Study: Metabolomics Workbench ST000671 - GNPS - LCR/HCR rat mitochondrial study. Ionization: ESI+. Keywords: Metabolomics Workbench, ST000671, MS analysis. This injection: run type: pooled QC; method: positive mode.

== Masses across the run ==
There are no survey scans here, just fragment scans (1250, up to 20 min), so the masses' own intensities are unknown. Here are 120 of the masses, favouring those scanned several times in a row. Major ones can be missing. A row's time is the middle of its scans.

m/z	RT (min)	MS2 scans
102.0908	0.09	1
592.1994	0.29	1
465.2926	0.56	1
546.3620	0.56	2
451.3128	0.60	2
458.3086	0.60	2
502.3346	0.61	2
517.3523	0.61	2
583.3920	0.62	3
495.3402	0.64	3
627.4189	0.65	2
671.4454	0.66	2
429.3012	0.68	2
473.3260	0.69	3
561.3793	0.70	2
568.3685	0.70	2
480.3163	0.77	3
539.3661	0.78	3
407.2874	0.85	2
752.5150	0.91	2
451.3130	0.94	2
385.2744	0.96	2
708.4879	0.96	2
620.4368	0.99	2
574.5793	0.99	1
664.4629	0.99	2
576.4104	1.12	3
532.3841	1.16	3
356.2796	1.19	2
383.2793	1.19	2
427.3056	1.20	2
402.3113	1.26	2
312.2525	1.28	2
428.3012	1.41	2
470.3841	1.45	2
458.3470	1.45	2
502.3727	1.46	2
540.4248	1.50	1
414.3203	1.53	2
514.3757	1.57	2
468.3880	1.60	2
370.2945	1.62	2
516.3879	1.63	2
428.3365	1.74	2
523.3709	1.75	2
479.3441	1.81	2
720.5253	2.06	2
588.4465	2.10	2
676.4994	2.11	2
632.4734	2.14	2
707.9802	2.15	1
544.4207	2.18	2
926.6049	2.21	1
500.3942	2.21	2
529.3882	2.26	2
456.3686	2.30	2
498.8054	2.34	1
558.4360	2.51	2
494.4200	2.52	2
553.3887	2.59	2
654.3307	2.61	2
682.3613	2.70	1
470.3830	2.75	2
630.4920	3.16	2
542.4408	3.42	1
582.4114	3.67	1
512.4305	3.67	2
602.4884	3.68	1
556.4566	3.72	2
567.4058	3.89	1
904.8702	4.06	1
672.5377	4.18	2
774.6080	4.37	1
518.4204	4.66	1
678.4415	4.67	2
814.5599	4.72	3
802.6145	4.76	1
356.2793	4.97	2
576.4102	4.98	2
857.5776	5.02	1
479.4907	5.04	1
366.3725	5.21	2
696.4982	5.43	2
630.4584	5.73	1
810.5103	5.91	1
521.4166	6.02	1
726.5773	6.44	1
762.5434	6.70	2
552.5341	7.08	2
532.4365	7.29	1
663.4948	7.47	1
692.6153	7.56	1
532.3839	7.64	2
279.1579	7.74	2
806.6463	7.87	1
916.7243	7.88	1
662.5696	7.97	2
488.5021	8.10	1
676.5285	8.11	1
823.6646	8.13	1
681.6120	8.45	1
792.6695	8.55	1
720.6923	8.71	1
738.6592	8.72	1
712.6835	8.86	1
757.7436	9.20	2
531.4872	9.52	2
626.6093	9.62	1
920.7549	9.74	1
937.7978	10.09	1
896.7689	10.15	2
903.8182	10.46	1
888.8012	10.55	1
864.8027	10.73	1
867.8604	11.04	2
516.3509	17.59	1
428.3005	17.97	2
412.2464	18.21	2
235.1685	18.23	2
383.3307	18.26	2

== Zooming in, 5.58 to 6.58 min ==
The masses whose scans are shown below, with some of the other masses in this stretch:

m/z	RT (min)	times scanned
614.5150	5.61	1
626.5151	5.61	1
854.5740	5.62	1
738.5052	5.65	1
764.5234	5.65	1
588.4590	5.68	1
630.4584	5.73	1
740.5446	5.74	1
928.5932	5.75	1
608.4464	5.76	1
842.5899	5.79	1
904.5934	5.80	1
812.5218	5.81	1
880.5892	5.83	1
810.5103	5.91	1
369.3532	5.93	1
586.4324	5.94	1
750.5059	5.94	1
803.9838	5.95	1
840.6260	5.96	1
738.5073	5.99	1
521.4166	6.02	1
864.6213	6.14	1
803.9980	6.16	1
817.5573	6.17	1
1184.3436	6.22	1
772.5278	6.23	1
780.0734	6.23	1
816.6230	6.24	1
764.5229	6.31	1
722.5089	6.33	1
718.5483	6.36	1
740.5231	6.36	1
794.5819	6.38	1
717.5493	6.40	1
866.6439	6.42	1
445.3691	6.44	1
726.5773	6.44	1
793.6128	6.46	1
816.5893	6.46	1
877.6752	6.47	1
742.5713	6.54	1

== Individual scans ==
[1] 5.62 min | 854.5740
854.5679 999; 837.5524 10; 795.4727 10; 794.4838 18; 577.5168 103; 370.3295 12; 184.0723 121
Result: Formula only (level 4): ion C43H85NO13P+; adduct uncertain.
Annotated peaks:
  184.0723 C5H15NO4P+
  577.5168 C37H69O4+
  837.5524 C43H82O13P+ (loss of NH3)
  854.5679 precursor

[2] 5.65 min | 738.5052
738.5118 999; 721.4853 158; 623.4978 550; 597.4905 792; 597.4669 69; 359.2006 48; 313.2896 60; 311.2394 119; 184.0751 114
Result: Composition C41H73NO8P+; not identified further. Likely class: Glycerophospholipids.
Annotated peaks:
  184.0751 C12H10NO+
  313.2896 C23H37+
  597.4669 C35H66O5P+
  597.4905 C39H65O4+
  721.4853 C41H70O8P+ (loss of NH3)
  738.5118 precursor

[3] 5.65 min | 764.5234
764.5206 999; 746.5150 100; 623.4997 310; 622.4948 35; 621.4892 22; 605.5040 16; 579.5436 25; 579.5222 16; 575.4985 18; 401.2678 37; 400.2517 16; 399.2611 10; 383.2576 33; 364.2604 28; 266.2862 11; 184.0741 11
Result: [M+H]+ of PE 38:6, C43H74NO8P (rule-based lipid annotation).
Annotated peaks:
  364.2604 C18H39NO4P+
  605.5040 C38H70O3P+
  622.4948 C37H69NO4P+
  746.5150 C43H73NO7P+ (loss of H2O)
  764.5206 precursor

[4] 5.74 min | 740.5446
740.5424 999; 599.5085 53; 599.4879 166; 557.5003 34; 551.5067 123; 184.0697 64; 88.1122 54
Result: Formula only (level 4): ion C38H79NO10P+; adduct uncertain.
Annotated peaks:
  88.1122 C5H14N+
  551.5067 C35H67O4+
  599.4879 C35H67O7+
  740.5424 precursor

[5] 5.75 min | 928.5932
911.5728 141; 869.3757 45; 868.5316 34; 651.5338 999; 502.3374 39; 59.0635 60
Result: Fragments are those of a phosphatidylinositol. Mass fits PI 40:6, C49H83O13P, as [M+NH4]+.

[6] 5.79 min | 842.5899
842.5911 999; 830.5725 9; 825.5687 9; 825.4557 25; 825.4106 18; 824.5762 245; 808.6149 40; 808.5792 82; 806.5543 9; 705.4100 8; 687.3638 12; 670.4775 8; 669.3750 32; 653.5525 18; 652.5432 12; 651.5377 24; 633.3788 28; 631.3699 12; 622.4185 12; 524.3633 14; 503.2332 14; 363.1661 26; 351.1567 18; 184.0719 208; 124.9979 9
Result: Ion formula probably C46H85NO10P+. This spectrum alone may not be enough to confirm it.

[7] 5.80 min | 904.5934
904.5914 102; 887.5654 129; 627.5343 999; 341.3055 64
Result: Likely formula C47H83O13P ([M+NH4]+, ion C47H87NO13P+). Likely class: Glycerophospholipids.
Annotated peaks:
  341.3055 C21H41O3+
  627.5343 C41H71O4+
  887.5654 C47H84O13P+ (loss of NH3)
  904.5914 precursor

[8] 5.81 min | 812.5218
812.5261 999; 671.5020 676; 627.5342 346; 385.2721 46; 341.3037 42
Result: Level 3: PE 42:10 | C47H74NO8P | [M+H]+. Only the total of carbons and double bonds is known.
Annotated peaks:
  341.3037 C21H41O3+
  627.5342 C41H71O4+
  812.5261 precursor

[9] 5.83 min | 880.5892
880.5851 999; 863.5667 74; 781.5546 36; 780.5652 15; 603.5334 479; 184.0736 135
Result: Formula only (level 4): ion C45H87NO13P+; adduct uncertain.
Annotated peaks:
  184.0736 C5H15NO4P+
  603.5334 C39H71O4+
  863.5667 C45H84O13P+ (loss of NH3)
  880.5851 precursor

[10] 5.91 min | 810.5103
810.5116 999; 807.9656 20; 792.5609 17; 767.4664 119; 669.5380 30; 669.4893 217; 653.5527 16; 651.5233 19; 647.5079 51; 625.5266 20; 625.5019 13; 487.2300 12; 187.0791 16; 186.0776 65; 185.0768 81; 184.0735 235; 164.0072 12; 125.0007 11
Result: Precursor ion composition C47H73NO8P+; no structure assigned.
Annotated peaks:
  125.0007 C2H6O4P+
  184.0735 C5H15NO4P+
  669.4893 C45H65O4+
  767.4664 C45H68O8P+ (loss of C2H5N)
  810.5116 precursor

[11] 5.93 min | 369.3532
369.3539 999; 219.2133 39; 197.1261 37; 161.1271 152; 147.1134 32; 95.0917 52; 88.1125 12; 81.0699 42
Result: Ion formula probably C27H45+. A better scan would help confirm this.

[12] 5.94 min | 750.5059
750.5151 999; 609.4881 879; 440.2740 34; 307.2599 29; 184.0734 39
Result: Level 3: PE 37:6 | C42H72NO8P | [M+H]+.
Annotated peaks:
  609.4881 C40H65O4+
  750.5151 precursor

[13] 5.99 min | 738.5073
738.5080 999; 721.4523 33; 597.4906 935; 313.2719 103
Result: Lipid: PE 36:5 (C41H72NO8P, [M+H]+). Only the total of carbons and double bonds is known.
Annotated peaks:
  597.4906 C39H65O4+
  738.5080 precursor

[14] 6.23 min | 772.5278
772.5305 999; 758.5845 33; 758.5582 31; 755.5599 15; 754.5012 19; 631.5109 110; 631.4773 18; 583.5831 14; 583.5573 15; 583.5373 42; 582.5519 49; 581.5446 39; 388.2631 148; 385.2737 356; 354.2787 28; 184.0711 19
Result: Composition C45H75NO7P+; not identified further. Likely class: Glycerophospholipids.
Annotated peaks:
  631.5109 C43H67O3+
  772.5305 precursor

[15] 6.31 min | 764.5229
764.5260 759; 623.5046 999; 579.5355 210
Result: Composition C43H75NO8P+; not identified further. Likely class: Glycerophospholipids.
Annotated peaks:
  579.5355 C37H71O4+
  623.5046 C41H67O4+
  764.5260 precursor

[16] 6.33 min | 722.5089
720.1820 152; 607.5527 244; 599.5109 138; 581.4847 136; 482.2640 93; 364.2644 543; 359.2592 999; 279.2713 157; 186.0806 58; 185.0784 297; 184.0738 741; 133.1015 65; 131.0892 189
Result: Composition C41H73NO7P+; not identified further. Likely class: Glycerophospholipids.
Annotated peaks:
  133.1015 C10H13+
  184.0738 C5H15NO4P+
  359.2592 C23H35O3+
  364.2644 C25H34NO+
  482.2640 C25H41NO6P+

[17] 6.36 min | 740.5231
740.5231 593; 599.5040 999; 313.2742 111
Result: Composition C41H75NO8P+; not identified further. Likely class: Glycerophospholipids.
Annotated peaks:
  313.2742 C19H37O3+
  599.5040 C39H67O4+
  740.5231 precursor

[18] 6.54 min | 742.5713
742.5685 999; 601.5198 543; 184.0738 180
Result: Formula candidates: C40H82NNaO7P+ 0.44. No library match.

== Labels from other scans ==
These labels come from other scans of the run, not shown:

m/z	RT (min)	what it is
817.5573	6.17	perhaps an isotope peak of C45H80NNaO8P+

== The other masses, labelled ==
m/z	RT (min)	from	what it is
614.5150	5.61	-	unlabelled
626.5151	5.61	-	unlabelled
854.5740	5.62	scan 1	C43H85NO13P+
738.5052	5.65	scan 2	C41H73NO8P+
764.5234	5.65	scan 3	PE 38:6, C43H74NO8P [M+H]+
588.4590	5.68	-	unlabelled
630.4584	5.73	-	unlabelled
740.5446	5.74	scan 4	C38H79NO10P+
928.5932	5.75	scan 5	PI 40:6, C49H83O13P [M+NH4]+
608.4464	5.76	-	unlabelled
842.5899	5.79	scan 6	tentatively C46H85NO10P+
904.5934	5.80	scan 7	probably C47H83O13P [M+NH4]+
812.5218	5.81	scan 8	PE 42:10, C47H74NO8P [M+H]+
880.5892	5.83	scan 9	C45H87NO13P+
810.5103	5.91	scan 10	C47H73NO8P+
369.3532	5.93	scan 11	tentatively C27H45+
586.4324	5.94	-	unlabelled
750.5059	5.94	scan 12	PE 37:6, C42H72NO8P [M+H]+
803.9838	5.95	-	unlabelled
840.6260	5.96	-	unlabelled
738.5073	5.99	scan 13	PE 36:5, C41H72NO8P [M+H]+
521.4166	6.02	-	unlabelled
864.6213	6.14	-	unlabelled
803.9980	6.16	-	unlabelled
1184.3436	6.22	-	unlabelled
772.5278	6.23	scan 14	C45H75NO7P+
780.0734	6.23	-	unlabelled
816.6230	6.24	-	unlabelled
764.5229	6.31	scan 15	C43H75NO8P+
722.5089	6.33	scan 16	C41H73NO7P+
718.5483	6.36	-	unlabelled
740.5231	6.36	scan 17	C41H75NO8P+
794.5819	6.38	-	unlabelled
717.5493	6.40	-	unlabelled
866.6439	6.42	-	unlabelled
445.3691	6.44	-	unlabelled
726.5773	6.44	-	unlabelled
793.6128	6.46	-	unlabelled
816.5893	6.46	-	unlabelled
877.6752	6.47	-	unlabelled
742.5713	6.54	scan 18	unlabelled